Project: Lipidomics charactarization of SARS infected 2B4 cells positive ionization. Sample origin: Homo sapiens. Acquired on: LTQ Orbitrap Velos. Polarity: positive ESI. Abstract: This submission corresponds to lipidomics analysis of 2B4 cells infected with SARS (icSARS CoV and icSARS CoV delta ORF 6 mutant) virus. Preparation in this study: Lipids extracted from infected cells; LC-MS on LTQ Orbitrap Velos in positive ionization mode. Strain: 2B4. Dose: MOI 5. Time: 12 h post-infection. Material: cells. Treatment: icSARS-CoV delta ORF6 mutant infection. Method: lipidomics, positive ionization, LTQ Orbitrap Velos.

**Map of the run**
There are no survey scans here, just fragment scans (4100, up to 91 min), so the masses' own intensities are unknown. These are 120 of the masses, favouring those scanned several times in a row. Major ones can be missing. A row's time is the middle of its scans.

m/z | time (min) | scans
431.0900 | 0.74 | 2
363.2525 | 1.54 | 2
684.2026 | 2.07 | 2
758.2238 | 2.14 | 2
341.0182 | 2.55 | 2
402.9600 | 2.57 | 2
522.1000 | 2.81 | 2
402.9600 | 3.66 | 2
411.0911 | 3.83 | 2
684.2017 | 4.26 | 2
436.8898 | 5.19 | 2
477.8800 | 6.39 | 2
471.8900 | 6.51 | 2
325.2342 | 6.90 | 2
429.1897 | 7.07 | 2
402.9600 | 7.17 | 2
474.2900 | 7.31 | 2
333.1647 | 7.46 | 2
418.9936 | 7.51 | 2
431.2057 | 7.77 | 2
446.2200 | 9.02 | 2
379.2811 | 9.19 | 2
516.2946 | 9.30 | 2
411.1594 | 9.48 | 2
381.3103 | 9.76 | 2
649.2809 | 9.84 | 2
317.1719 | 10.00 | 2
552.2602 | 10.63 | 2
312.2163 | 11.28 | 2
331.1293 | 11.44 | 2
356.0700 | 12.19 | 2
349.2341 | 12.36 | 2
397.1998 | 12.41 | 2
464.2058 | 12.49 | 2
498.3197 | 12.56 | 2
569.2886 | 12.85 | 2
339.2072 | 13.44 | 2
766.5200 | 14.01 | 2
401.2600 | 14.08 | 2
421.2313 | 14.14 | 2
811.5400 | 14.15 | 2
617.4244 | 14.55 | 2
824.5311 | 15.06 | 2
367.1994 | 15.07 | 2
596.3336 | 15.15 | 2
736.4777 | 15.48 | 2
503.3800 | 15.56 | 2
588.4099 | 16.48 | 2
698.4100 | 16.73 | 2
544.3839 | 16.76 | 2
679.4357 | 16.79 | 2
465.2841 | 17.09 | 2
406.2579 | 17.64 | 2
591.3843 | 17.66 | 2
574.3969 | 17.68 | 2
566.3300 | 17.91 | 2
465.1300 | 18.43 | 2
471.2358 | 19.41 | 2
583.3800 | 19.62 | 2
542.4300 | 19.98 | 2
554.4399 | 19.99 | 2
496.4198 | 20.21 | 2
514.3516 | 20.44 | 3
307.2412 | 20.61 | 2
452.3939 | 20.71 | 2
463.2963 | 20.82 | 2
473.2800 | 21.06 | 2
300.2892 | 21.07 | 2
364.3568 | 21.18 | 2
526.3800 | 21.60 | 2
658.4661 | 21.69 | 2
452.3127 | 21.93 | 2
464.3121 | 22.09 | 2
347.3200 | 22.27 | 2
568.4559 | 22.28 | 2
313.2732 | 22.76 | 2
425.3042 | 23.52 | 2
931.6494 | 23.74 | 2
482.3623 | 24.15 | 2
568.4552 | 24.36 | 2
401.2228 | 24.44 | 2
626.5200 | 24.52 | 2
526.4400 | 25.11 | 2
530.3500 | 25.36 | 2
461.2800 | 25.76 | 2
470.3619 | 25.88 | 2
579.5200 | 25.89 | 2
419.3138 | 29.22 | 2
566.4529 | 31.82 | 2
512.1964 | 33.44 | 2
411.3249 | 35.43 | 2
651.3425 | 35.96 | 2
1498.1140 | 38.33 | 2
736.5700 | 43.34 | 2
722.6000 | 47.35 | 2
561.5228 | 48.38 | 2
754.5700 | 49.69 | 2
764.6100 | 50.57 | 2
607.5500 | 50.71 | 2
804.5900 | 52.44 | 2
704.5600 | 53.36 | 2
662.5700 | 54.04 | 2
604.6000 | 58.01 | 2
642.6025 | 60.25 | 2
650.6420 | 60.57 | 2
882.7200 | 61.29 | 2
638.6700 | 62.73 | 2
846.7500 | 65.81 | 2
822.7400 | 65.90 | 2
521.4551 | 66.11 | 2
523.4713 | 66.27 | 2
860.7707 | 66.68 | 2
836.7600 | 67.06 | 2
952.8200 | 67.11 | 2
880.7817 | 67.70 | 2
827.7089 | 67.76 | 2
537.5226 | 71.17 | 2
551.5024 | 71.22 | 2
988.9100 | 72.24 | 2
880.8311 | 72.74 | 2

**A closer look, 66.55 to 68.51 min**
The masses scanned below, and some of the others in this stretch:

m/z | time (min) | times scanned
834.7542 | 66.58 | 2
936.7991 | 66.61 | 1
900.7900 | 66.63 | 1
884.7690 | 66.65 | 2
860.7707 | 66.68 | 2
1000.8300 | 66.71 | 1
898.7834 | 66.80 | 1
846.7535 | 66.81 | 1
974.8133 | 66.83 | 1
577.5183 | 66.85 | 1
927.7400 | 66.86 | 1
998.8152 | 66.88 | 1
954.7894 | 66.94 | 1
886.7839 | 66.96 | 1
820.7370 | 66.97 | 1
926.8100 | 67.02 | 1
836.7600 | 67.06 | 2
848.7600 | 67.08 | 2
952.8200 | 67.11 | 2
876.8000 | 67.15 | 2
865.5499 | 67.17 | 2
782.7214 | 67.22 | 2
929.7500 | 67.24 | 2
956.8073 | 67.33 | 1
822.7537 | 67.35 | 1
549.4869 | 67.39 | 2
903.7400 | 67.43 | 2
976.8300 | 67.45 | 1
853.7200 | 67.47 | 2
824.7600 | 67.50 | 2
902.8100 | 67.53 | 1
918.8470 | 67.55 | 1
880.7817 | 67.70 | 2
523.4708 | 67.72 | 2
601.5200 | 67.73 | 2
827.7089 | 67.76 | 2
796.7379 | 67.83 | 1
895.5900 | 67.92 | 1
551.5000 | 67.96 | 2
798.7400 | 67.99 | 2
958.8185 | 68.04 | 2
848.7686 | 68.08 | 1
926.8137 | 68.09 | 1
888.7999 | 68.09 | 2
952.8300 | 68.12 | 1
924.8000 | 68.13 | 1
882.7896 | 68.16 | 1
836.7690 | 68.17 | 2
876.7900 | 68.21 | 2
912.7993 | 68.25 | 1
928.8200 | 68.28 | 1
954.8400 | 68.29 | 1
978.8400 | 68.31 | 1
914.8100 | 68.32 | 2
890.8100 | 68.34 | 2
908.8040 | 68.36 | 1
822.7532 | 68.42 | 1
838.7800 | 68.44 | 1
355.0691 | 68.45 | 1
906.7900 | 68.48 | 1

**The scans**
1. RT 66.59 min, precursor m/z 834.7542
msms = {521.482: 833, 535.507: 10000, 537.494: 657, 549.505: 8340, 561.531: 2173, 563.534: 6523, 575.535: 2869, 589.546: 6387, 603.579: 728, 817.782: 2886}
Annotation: Ion formula probably C52H100NO6+. A better scan would help confirm this.

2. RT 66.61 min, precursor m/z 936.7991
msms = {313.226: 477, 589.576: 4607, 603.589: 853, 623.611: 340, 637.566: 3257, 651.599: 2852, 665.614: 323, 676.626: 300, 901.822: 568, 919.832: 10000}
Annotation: Ion formula probably C60H106NO6+.

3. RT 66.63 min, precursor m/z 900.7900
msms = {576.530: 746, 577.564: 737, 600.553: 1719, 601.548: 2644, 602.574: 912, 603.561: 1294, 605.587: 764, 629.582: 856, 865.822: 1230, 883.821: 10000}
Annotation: Ion formula probably C57H104NO6+. What was isolated is the M+2 isotope of that ion.

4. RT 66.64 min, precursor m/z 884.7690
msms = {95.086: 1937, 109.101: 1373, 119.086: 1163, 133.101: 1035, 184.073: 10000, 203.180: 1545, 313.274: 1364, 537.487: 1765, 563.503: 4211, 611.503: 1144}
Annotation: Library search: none. No formula scored well. Fragments with one fitting formula: 133.101 C10H13+, 119.086 C9H11+, 109.101 C8H13+, 95.086 C7H11+.

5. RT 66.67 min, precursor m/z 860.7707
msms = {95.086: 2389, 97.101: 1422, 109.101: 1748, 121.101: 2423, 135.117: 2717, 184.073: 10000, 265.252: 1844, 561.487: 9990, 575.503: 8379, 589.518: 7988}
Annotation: [M+NH4]+ of TG 51:3, C54H98O6 (rule-based lipid annotation).
Assigned peaks:
- 95.086: C7H11+
- 97.101: C7H13+
- 109.101: C8H13+
- 121.101: C9H13+
- 135.117: C10H15+
- 265.252: C18H33O+
- 561.487: C36H65O4+
- 575.503: C37H67O4+
- 589.518: C38H69O4+

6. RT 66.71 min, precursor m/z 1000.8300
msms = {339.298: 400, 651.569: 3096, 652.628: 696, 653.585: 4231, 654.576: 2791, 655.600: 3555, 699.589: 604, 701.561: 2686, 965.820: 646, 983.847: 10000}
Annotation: Ion formula probably C65H110NO6+. Confidence 0.80. Likely class: Glycerolipids.
Assigned peaks:
- 651.569: C44H75O3+
- 653.585: C44H77O3+
- 655.600: C44H79O3+
- 699.589: C45H79O5+
- 701.561: C43H75NO6+•

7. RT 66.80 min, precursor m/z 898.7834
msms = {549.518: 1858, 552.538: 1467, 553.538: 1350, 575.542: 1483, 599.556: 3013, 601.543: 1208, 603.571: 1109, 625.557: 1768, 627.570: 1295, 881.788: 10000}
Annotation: Ion formula probably C57H104NO6+.

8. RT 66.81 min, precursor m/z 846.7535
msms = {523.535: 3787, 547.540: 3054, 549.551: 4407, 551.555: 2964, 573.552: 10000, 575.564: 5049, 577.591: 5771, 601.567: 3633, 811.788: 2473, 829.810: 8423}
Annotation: Ion formula probably C53H100NO6+.

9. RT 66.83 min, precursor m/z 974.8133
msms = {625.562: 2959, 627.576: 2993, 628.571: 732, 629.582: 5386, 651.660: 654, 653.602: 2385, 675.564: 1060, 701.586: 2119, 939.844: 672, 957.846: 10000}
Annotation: Ion formula probably C63H108NO6+. A better scan would help confirm this.

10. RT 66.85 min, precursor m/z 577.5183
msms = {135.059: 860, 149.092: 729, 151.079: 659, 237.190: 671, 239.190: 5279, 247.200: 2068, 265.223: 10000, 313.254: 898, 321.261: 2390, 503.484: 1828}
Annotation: Ion formula probably C37H69O4+. A better scan would help confirm this. Much of the strong signal is not assigned to this ion.

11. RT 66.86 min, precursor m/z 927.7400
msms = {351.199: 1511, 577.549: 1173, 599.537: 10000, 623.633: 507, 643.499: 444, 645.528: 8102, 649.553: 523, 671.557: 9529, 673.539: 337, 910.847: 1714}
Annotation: Ion formula probably C59H100NaO6+.
Assigned peaks:
- 623.633: C41H83O3+

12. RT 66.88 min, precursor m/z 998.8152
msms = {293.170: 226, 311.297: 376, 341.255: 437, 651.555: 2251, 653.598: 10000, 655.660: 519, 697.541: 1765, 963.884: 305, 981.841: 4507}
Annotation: Ion formula probably C65H108NO6+.
Assigned peaks:
- 651.555: C40H75O6+
- 653.598: C48H77+
- 655.660: C42H87O4+
- 697.541: C44H73O6+

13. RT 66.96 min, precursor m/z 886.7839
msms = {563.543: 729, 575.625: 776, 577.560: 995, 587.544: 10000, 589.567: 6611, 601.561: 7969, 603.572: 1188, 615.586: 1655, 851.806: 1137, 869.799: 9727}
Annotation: Ion formula probably C56H104NO6+. A better scan would help confirm this.

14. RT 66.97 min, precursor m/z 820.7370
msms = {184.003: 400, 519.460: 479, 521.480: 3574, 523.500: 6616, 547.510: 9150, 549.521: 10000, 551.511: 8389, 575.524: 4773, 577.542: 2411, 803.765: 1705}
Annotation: Ion formula C51H98NO6+; adduct and structure open. Confidence 0.97. Likely class: Glycerolipids. A better scan would help confirm this.
Assigned peaks:
- 519.460: C30H63O6+
- 547.510: C36H67O3+
- 549.521: C36H69O3+
- 575.524: C34H71O6+

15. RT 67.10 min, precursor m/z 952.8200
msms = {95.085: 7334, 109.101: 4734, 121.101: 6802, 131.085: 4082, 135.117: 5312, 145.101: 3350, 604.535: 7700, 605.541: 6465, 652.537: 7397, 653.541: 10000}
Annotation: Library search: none. No formula scored well. Fragments with one fitting formula: 145.101 C11H13+, 135.117 C10H15+, 131.085 C10H11+, 121.101 C9H13+, 109.101 C8H13+, 95.085 C7H11+.

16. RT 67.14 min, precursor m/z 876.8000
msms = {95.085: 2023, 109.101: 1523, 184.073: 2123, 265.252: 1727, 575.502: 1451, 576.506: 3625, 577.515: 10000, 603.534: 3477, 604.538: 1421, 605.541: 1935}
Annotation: Lipid: TG 52:2 (C55H102O6, [M+NH4]+). Sum composition; the individual chains are not resolved.
Assigned peaks:
- 95.085: C7H11+
- 109.101: C8H13+
- 265.252: C18H33O+
- 575.502: C37H67O4+
- 603.534: C39H71O4+

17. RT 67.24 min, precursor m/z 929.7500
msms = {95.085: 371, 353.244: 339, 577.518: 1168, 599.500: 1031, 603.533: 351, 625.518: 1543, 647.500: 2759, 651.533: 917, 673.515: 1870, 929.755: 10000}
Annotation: Ion formula probably C59H102NaO6+.
Assigned peaks:
- 95.085: C7H11+
- 353.244: C22H34NaO2+
- 673.515: C43H70NaO4+
- 929.755: C59H102NaO6+ (precursor)

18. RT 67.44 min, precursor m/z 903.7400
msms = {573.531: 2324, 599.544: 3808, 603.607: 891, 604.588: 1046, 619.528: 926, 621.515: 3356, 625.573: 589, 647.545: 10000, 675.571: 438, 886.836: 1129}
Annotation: Ion formula C57H100NaO6+; adduct and structure open. A better scan would help confirm this.

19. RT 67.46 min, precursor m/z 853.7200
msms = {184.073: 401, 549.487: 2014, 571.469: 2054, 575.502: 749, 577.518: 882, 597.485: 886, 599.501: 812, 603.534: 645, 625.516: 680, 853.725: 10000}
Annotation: Ion formula probably C53H98NaO6+.
Assigned peaks:
- 597.485: C37H66NaO4+
- 625.516: C39H70NaO4+
- 853.725: C53H98NaO6+ (precursor)

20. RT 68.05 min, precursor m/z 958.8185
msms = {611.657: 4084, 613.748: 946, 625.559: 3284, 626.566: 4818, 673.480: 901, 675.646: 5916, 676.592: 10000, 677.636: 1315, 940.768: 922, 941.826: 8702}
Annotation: Ion formula probably C63H108NO5+. This ion alone may not settle the call.

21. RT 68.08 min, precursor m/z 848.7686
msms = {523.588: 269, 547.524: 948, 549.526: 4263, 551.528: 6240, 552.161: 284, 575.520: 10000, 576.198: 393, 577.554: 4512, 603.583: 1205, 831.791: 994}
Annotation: Ion formula C53H102NO6+; adduct and structure open. Confidence 0.94. Likely class: Glycerolipids. A better scan would help confirm this.
Assigned peaks:
- 549.526: C36H69O3+
- 577.554: C38H73O3+

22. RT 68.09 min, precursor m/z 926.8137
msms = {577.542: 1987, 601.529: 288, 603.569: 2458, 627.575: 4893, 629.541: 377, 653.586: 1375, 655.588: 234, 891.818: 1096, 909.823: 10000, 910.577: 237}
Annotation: Ion formula probably C59H108NO6+. A better scan would help confirm this.

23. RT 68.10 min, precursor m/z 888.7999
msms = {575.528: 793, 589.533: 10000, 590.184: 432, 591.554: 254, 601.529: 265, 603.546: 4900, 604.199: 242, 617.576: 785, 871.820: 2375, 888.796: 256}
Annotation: Ion formula C56H106NO6+; adduct and structure open. A better scan would help confirm this.

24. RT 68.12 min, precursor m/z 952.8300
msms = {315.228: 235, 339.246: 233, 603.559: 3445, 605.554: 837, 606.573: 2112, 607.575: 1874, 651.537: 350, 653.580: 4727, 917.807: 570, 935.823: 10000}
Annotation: Ion formula probably C61H110NO6+. A better scan would help confirm this.

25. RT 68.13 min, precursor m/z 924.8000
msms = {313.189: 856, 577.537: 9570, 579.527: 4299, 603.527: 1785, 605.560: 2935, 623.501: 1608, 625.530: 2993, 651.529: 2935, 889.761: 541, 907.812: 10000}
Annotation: Ion formula C59H106NO6+; adduct and structure open.

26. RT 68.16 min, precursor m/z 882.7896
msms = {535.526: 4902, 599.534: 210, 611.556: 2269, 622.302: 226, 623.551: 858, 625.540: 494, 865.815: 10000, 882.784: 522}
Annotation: Ion formula probably C57H104NO5+. A better scan would help confirm this. Much of the strong signal is not assigned to this ion.

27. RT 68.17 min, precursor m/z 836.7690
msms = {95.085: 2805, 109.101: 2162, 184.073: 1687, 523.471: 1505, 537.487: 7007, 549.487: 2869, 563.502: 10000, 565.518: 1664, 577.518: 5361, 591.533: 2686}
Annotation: Level 3: TG 49:1 | C52H98O6 | [M+NH4]+.
Assigned peaks:
- 95.085: C7H11+
- 109.101: C8H13+
- 523.471: C33H63O4+
- 537.487: C34H65O4+
- 549.487: C35H65O4+
- 563.502: C36H67O4+
- 565.518: C36H69O4+
- 577.518: C37H69O4+
- 591.533: C38H71O4+

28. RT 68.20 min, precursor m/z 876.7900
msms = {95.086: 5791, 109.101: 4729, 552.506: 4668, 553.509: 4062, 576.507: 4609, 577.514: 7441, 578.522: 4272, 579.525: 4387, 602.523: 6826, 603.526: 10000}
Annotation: Ion formula probably C55H104NO6+. What was isolated is the M+2 isotope of that ion.

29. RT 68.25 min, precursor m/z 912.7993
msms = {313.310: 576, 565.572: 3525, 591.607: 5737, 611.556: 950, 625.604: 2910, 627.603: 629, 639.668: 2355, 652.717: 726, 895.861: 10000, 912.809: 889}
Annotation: Ion formula probably C58H106NO6+.

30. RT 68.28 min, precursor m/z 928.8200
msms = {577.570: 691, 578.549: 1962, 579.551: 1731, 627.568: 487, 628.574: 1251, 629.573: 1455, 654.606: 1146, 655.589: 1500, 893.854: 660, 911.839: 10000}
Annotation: Ion formula probably C59H108NO6+. What was isolated is the M+2 isotope of that ion.

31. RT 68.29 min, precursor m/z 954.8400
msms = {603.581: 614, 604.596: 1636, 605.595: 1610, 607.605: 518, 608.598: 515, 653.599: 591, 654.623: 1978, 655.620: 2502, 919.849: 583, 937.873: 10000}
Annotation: Ion formula probably C61H112NO6+. A better scan would help confirm this. Much of the strong signal is not assigned to this ion.

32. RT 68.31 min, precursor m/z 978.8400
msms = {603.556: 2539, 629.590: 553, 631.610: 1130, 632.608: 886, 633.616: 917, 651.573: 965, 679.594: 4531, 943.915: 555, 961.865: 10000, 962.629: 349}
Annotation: Ion formula probably C63H112NO6+. A better scan would help confirm this. Much of the strong signal is not assigned to this ion.

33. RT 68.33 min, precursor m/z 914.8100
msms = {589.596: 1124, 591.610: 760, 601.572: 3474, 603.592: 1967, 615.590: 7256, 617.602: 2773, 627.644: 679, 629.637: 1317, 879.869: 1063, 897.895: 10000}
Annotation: Ion formula probably C58H108NO6+. A better scan would help confirm this.

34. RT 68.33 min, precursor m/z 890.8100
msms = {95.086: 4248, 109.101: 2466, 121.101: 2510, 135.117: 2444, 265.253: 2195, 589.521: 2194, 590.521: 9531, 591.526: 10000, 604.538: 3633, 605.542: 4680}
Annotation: Ion formula probably C56H106NO6+. What was isolated is the M+2 isotope of that ion.

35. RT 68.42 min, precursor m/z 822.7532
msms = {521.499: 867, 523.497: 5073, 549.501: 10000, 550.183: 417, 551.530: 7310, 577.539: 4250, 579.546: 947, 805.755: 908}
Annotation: Ion formula probably C51H100NO6+.

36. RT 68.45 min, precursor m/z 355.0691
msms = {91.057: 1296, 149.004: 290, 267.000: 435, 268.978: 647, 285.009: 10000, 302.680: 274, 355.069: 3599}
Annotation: Likely siloxane background ion. Confidence 0.95.

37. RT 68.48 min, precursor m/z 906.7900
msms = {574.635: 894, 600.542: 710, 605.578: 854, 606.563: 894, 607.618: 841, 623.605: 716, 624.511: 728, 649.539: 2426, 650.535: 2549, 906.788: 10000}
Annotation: Ion formula probably C59H104NO5+. This ion alone may not settle the call.

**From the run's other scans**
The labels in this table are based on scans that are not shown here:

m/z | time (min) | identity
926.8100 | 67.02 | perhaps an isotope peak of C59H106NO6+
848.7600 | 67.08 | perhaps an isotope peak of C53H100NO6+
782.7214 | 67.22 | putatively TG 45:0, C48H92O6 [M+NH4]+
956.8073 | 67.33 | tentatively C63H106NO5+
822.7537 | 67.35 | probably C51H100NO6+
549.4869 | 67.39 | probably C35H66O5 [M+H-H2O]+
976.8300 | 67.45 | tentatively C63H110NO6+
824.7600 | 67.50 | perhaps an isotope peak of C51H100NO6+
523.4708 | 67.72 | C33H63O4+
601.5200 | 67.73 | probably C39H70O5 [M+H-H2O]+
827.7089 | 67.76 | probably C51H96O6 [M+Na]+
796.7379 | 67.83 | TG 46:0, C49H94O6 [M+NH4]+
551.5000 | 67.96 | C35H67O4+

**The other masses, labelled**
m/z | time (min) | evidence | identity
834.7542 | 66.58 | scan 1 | tentatively C52H100NO6+
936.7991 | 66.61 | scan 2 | tentatively C60H106NO6+
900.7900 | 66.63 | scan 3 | perhaps an isotope peak of C57H104NO6+
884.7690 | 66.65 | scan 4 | unassigned
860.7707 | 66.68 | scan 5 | TG 51:3, C54H98O6 [M+NH4]+
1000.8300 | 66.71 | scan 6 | tentatively C65H110NO6+
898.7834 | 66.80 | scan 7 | tentatively C57H104NO6+
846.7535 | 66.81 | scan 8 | tentatively C53H100NO6+
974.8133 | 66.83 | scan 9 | tentatively C63H108NO6+
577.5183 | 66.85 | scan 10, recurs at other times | tentatively C37H69O4+ (the spectrum may be mixed) (perhaps background, or a peak's tail)
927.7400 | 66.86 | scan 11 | tentatively C59H100NaO6+
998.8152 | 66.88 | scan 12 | tentatively C65H108NO6+
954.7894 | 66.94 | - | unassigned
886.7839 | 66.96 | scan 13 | tentatively C56H104NO6+
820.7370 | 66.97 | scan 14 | probably C51H98NO6+
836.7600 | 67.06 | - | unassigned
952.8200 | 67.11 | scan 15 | unassigned
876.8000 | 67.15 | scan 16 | TG 52:2, C55H102O6 [M+NH4]+
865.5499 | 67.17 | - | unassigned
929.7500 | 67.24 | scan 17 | tentatively C59H102NaO6+
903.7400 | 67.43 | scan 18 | probably C57H100NaO6+
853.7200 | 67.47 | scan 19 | tentatively C53H98NaO6+
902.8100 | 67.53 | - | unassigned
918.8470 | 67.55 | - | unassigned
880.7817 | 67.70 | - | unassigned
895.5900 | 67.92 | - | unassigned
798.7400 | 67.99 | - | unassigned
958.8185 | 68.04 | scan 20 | tentatively C63H108NO5+
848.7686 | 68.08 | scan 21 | probably C53H102NO6+
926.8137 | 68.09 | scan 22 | tentatively C59H108NO6+
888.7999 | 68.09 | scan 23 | probably C56H106NO6+
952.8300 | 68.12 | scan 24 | tentatively C61H110NO6+
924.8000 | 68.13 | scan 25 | probably C59H106NO6+
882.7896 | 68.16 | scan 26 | tentatively C57H104NO5+ (the spectrum may be mixed)
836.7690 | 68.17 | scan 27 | TG 49:1, C52H98O6 [M+NH4]+
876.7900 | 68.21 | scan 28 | perhaps an isotope peak of C55H104NO6+
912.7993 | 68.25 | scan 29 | tentatively C58H106NO6+
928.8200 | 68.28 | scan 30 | perhaps an isotope peak of C59H108NO6+
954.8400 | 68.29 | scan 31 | tentatively C61H112NO6+ (the spectrum may be mixed)
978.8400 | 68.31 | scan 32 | tentatively C63H112NO6+ (the spectrum may be mixed)
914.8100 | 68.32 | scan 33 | tentatively C58H108NO6+
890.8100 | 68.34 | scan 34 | perhaps an isotope peak of C56H106NO6+
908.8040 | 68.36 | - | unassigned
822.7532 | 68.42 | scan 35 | tentatively C51H100NO6+
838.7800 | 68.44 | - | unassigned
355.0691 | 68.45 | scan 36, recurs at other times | probably a siloxane background ion (perhaps background, or a peak's tail)
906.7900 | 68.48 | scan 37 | tentatively C59H104NO5+